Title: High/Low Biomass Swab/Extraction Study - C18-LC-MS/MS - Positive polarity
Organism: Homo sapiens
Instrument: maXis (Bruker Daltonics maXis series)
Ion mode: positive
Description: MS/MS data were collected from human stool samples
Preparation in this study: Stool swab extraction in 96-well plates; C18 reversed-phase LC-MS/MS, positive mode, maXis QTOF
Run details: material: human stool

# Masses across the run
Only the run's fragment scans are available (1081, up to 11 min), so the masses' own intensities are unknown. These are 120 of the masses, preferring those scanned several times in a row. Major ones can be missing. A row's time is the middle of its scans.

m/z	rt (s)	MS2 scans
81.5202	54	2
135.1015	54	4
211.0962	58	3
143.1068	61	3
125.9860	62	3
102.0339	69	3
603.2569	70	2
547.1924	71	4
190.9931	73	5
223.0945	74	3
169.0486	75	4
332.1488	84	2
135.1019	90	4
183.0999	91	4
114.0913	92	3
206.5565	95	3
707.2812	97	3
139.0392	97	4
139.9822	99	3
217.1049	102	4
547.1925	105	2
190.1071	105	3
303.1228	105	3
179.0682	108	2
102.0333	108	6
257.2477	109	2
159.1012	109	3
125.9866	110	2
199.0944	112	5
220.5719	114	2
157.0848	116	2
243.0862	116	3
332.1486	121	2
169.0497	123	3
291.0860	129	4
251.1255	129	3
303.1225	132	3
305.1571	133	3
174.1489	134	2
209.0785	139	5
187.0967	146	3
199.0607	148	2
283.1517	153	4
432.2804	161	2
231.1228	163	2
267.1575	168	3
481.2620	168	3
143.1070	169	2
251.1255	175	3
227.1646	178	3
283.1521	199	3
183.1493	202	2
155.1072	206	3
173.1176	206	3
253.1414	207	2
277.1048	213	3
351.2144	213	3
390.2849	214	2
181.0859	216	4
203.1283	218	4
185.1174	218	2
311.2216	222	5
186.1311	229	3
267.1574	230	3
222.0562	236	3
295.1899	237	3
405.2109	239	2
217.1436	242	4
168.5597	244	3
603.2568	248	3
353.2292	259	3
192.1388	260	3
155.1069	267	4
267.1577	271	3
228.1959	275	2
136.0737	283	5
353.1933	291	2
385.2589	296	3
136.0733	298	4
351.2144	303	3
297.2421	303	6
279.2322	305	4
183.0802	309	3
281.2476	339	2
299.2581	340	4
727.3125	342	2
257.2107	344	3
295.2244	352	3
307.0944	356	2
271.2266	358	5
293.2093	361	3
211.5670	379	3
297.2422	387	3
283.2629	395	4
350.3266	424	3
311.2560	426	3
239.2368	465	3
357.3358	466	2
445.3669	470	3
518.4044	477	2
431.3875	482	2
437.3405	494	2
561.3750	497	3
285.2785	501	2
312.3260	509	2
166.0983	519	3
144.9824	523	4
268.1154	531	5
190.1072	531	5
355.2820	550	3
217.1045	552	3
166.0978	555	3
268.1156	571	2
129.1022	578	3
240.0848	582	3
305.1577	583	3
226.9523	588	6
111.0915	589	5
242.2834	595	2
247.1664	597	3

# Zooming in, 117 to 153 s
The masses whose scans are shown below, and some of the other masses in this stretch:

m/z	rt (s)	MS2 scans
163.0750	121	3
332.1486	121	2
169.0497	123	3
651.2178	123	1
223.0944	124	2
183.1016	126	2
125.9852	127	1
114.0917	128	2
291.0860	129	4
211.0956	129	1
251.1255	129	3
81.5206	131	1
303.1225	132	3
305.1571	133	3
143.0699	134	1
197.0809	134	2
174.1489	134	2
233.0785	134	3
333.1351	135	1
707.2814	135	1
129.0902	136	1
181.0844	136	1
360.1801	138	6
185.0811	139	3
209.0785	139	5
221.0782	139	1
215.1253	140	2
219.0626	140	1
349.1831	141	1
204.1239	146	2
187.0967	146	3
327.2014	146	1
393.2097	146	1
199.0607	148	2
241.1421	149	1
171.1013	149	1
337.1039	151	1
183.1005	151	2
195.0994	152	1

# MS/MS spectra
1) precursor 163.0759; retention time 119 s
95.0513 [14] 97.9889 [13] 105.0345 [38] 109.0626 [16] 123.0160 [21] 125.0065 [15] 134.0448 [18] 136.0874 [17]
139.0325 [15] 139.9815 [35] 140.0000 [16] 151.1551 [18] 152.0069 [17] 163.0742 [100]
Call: Best ion formula, uncertain: C10H11O2+. Possibly formed in the source. Much of the strong signal is not assigned to this ion.

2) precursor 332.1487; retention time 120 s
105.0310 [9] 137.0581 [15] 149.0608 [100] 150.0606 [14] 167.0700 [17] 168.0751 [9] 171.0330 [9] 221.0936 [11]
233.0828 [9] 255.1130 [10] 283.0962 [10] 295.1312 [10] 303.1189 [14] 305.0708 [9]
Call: Best ion formula, uncertain: C18H22NO5+. Confidence 0.54.
Assigned peaks: 283.0962 = C17H15O4+; 233.0828 = C13H13O4+ (loss of C5H9NO); 167.0700 = C9H11O3+ (loss of C9H11NO2); 149.0608 = C9H9O2+ (loss of C9H13NO3)

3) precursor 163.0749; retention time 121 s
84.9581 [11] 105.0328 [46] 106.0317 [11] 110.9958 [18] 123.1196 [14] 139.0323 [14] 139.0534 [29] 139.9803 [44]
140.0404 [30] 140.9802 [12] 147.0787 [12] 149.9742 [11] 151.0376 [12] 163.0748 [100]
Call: Best ion formula, uncertain: C10H11O2+. This scan alone may not settle the call. Much of the strong signal is not assigned to this ion.

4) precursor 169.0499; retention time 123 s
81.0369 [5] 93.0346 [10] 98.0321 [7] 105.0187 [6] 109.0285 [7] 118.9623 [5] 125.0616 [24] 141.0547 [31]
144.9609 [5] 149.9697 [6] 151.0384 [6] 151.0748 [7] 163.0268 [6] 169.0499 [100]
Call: Ion formula C8H9O4+; adduct and structure open.

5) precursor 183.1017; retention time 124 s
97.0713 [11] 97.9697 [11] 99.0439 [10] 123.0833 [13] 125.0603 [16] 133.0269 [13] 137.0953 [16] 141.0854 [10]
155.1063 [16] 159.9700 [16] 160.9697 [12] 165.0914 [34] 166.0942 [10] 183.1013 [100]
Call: Ion formula C10H15O3+; adduct and structure open.

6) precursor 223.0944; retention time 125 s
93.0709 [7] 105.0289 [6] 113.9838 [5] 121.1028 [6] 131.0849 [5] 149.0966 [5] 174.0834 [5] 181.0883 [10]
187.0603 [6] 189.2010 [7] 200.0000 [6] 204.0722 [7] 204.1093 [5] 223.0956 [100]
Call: Best ion formula, uncertain: C10H16NaO4+. Another ion of the same compound would help confirm this.

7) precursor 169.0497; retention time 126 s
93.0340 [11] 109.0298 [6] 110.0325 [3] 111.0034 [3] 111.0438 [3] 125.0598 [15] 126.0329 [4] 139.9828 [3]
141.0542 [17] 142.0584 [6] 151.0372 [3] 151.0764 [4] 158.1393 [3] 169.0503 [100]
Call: C8H9O4+; most likely C8H8O4 as [M+H]+. No structure assigned.

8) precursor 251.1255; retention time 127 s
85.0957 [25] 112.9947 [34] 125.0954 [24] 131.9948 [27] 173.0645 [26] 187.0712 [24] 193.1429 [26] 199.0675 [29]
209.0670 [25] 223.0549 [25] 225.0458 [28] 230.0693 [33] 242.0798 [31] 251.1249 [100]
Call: Best ion formula, uncertain: C12H20NaO4+. Another ion of the same compound would help confirm this. Much of the strong signal is not assigned to this ion.

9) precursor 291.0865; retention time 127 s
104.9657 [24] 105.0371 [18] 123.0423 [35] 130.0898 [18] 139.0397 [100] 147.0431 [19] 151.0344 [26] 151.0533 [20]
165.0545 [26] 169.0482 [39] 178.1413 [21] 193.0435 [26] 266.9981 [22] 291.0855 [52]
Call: [M+H]+ of C15H14O6; a weak lead is epicatechin, Oc1cc(O)c2c(c1)OC(c1ccc(O)c(O)c1)C(O)C2 or something close to it. Much of the strong signal is not assigned to this ion.

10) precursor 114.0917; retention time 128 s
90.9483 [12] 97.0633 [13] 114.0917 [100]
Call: Ion formula C6H12NO+; adduct and structure open. This scan alone may not settle the call.

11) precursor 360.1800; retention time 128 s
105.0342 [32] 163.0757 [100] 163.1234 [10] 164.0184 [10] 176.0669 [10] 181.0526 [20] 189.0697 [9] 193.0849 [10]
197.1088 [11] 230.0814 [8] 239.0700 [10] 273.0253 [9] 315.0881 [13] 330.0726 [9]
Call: Best ion formula, uncertain: C20H26NO5+. This scan alone may not settle the call. Confidence 0.85.
Assigned peaks: 230.0814 = C13H12NO3+ (loss of C7H14O2); 193.0849 = C11H13O3+ (loss of C9H13NO2); 189.0697 = C15H9+; 163.0757 = C10H11O2+ (loss of C10H15NO3); 105.0342 = C7H5O+

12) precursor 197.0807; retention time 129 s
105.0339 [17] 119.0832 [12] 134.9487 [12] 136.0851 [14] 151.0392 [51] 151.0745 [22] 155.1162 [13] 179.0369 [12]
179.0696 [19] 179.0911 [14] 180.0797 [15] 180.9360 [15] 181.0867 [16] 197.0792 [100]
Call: C10H13O4+; most likely C10H12O4 as [M+H]+. No structure assigned.

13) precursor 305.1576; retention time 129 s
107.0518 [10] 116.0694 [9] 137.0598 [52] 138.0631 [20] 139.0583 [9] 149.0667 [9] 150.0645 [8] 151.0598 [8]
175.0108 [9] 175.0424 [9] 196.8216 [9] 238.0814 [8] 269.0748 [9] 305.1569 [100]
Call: Best ion formula, uncertain: C12H26NaO7+. Another ion of the same compound would help confirm this.

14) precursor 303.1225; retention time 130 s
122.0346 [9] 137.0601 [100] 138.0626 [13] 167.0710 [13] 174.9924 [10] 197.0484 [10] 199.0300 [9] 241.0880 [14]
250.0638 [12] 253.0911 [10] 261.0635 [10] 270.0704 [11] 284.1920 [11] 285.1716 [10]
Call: C17H19O5+; most likely C17H18O5 as [M+H]+. No structure assigned. This scan alone may not settle the call. Confidence 0.76.
Assigned peaks: 241.0880 = C15H13O3+ (loss of C2H6O2); 167.0710 = C9H11O3+ (loss of C8H8O2); 137.0601 = C8H9O2+ (loss of C9H10O3)

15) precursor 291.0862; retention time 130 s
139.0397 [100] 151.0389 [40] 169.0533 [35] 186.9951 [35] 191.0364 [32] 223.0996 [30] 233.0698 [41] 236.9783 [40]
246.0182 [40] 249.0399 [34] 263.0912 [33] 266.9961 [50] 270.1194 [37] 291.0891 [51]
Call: Best ion formula, uncertain: C15H15O6+. Much of the strong signal is not assigned to this ion.

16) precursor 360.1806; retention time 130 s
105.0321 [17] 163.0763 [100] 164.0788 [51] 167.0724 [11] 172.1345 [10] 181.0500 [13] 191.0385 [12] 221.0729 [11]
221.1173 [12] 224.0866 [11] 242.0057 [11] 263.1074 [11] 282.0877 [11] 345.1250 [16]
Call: Best ion formula, uncertain: C20H26NO5+. This scan alone may not settle the call. Confidence 0.77.
Assigned peaks: 263.1074 = C18H15O2+; 221.1173 = C13H17O3+ (loss of C7H9NO2); 181.0500 = C9H9O4+ (loss of C11H17NO); 172.1345 = C9H18NO2+ (loss of C11H8O3); 163.0763 = C10H11O2+ (loss of C10H15NO3); 105.0321 = C7H5O+
Candidates for C20H22O5 [M+NH4]+, with the chance of each: Di(propylene glycol) dibenzoate, CC(COCC(C)OC(=O)c1ccccc1)OC(=O)c1ccccc1 0.11; 2-(2-benzoyloxypropoxy)propyl benzoate, CC(COC(=O)c1ccccc1)OCC(C)OC(=O)c1ccccc1 0.09; other 0.80

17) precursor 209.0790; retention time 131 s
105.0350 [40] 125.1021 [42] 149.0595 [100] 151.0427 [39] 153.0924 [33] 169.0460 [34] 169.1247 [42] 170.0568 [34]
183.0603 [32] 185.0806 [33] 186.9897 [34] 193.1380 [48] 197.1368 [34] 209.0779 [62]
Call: No confident match or formula.

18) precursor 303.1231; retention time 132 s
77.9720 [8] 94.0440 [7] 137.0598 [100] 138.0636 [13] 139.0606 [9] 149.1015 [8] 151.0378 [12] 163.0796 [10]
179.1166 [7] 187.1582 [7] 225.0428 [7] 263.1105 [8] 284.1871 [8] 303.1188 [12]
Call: Best ion formula, uncertain: C17H19O5+. Confidence 0.66.
Assigned peaks: 151.0378 = C8H7O3+ (loss of C9H12O2); 139.0606 = C4H11O5+ (loss of C13H8); 137.0598 = C8H9O2+ (loss of C9H10O3)

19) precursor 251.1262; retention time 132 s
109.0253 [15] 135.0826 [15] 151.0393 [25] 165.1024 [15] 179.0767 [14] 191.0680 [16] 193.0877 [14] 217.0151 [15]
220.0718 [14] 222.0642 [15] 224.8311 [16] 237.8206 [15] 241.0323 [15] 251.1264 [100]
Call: Best ion formula, uncertain: C12H20NaO4+. Another ion of the same compound would help confirm this. Much of the strong signal is not assigned to this ion.

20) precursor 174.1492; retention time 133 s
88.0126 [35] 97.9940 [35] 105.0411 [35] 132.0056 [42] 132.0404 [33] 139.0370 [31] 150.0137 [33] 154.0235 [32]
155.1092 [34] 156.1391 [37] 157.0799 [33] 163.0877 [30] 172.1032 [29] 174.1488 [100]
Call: Best ion formula, uncertain: C9H20NO2+. Much of the strong signal is not assigned to this ion.

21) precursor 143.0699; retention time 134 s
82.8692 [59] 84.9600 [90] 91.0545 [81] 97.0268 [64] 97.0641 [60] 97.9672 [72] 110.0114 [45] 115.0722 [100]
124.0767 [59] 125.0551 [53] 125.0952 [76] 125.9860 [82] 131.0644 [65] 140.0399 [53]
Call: Best ion formula, uncertain: C7H11O3+. Much of the strong signal is not assigned to this ion.

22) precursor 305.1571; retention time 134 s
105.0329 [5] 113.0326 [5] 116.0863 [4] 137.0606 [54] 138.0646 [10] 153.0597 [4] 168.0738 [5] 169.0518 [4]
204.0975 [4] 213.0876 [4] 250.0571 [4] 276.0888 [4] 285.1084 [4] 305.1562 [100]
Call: Tentatively Hexaethylene glycol, OCCOCCOCCOCCOCCOCCO (C12H26O7, [M+Na]+). Another ion of the same compound would help confirm this. Confidence 0.50.
Assigned peaks: 305.1562 = C12H26NaO7+ (precursor); 137.0606 = C8H9O2+; 105.0329 = C7H5O+

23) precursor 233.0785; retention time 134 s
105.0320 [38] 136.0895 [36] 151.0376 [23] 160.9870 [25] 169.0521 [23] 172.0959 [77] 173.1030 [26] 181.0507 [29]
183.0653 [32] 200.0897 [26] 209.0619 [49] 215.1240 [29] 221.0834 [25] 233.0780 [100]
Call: Best ion formula, uncertain: C11H14NaO4+. Another ion of the same compound would help confirm this. Much of the strong signal is not assigned to this ion.

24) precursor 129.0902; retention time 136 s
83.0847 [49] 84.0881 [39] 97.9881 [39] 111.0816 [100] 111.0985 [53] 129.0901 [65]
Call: Best ion formula, uncertain: C7H13O2+. Confidence 0.68.
Assigned peaks: 129.0901 = C7H13O2+ (precursor); 111.0816 = C7H11O+ (loss of H2O); 83.0847 = C6H11+ (loss of CH2O2)
Candidates for C7H12O2 [M+H]+, with the chance of each: 5-propyloxolan-2-one, CCCC1CCC(=O)O1 0.26; other 0.74

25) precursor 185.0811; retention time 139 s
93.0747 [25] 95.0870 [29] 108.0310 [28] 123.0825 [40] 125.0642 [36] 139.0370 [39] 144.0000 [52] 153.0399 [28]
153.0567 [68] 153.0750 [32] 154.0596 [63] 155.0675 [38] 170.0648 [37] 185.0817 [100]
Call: Ion formula C9H13O4+; adduct and structure open. This scan alone may not settle the call. Much of the strong signal is not assigned to this ion.

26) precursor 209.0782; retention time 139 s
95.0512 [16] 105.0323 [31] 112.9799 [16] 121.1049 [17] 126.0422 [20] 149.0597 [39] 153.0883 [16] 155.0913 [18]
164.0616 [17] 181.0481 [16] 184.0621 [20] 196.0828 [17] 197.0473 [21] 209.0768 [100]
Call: Best ion formula, uncertain: C9H14NaO4+. This scan alone may not settle the call. Much of the strong signal is not assigned to this ion.

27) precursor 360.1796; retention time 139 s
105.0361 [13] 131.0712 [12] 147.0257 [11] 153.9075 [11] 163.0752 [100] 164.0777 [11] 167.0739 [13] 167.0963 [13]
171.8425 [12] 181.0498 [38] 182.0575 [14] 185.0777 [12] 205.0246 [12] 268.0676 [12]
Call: Best ion formula, uncertain: C20H26NO5+. This scan alone may not settle the call. Confidence 0.70.
Assigned peaks: 181.0498 = C9H9O4+ (loss of C11H17NO); 163.0752 = C10H11O2+ (loss of C10H15NO3); 131.0712 = C6H11O3+
Candidates for C20H22O5 [M+NH4]+, with the chance of each: Di(propylene glycol) dibenzoate, CC(COCC(C)OC(=O)c1ccccc1)OC(=O)c1ccccc1 0.08; 2-(2-benzoyloxypropoxy)propyl benzoate, CC(COC(=O)c1ccccc1)OCC(C)OC(=O)c1ccccc1 0.06; other 0.86

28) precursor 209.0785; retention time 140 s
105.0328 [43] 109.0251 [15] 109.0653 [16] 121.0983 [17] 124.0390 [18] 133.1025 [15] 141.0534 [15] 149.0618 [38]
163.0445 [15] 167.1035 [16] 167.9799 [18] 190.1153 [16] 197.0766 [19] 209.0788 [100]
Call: Best ion formula, uncertain: C9H14NaO4+. Much of the strong signal is not assigned to this ion.

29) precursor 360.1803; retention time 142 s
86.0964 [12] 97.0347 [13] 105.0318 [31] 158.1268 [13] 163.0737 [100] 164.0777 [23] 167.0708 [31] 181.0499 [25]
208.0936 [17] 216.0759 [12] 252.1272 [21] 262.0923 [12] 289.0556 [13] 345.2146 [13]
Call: Best ion formula, uncertain: C20H26NO5+. Much of the strong signal is not assigned to this ion.

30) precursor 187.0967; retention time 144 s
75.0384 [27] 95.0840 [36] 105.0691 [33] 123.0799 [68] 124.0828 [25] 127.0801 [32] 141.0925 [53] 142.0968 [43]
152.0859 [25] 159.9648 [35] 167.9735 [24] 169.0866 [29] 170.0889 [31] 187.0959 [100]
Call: Ion formula C9H15O4+; adduct and structure open. Much of the strong signal is not assigned to this ion.

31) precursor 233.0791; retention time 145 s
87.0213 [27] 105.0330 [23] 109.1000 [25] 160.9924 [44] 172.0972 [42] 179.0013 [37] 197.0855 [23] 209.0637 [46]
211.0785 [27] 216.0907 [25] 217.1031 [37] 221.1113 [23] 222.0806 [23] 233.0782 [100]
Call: Best ion formula, uncertain: C11H14NaO4+. Another ion of the same compound would help confirm this. Much of the strong signal is not assigned to this ion.

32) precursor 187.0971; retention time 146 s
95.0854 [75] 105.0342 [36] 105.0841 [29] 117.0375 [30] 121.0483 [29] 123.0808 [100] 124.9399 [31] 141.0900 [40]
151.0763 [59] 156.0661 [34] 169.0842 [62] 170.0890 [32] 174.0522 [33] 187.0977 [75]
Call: Best ion formula, uncertain: C9H15O4+.

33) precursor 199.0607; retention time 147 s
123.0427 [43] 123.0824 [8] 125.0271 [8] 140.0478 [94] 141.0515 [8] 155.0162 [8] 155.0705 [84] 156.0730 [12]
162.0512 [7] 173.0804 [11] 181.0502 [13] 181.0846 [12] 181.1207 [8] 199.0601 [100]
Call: C9H11O5+; most likely C9H10O5 as [M+H]+. No structure assigned. Confidence 0.95. Likely class: Benzene and substituted derivatives.
Assigned peaks: 199.0601 = C9H11O5+ (precursor); 181.0502 = C9H9O4+ (loss of H2O); 155.0705 = C8H11O3+ (loss of CO2); 123.0427 = C7H7O2+ (loss of C2H4O3)
Candidates for C9H10O5 [M+H]+, with the chance of each: Syringic acid, COc1cc(C(=O)O)cc(OC)c1O 0.06; 3-Hydroxy-4,5-dimethoxybenzoic acid, COc1cc(C(=O)O)cc(O)c1OC 0.04; other 0.90

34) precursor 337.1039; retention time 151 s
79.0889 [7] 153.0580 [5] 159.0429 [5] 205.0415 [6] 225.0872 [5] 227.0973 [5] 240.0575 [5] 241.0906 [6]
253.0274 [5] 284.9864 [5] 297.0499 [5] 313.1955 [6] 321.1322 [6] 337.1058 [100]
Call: Best ion formula, uncertain: C18H18NaO5+. Another ion of the same compound would help confirm this.

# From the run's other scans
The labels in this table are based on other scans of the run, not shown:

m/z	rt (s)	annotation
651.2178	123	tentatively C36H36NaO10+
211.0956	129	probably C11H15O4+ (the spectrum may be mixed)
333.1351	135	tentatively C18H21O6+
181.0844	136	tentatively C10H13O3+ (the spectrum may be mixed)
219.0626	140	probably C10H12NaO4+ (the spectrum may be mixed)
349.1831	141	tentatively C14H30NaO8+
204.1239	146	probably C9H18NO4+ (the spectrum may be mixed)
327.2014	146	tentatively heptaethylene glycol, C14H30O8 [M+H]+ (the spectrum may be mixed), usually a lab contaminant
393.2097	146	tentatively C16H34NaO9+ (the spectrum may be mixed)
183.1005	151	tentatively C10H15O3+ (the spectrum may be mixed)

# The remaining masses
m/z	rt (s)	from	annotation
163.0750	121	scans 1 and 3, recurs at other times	tentatively C10H11O2+ (the spectrum may be mixed) (perhaps background, or a peak's tail)
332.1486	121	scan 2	tentatively C18H22NO5+
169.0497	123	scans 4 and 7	probably C8H8O4 [M+H]+
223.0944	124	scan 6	tentatively C10H16NaO4+
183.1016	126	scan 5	probably C10H15O3+
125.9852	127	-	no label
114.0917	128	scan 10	probably C6H12NO+
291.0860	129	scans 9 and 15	tentatively epicatechin or an isomer, C15H14O6 [M+H]+ (the spectrum may be mixed)
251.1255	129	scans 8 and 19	tentatively C12H20NaO4+ (the spectrum may be mixed)
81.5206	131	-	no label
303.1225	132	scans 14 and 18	probably C17H18O5 [M+H]+
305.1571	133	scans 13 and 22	tentatively Hexaethylene glycol, C12H26O7 [M+Na]+, usually a lab contaminant
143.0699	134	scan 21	tentatively C7H11O3+ (the spectrum may be mixed)
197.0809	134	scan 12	probably C10H12O4 [M+H]+
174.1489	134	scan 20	tentatively C9H20NO2+ (the spectrum may be mixed)
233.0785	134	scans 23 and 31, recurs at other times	tentatively C11H14NaO4+ (the spectrum may be mixed) (perhaps background, or a peak's tail)
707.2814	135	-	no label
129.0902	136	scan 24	tentatively C7H13O2+
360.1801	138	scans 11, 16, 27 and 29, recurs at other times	tentatively C20H26NO5+ (perhaps background, or a peak's tail)
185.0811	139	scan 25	probably C9H13O4+ (the spectrum may be mixed)
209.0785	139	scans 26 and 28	tentatively C9H14NaO4+ (the spectrum may be mixed)
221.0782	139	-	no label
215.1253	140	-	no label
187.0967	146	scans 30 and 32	probably C9H15O4+ (the spectrum may be mixed)
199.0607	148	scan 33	probably C9H10O5 [M+H]+
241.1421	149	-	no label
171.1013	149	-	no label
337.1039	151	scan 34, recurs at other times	tentatively C18H18NaO5+ (perhaps background, or a peak's tail)
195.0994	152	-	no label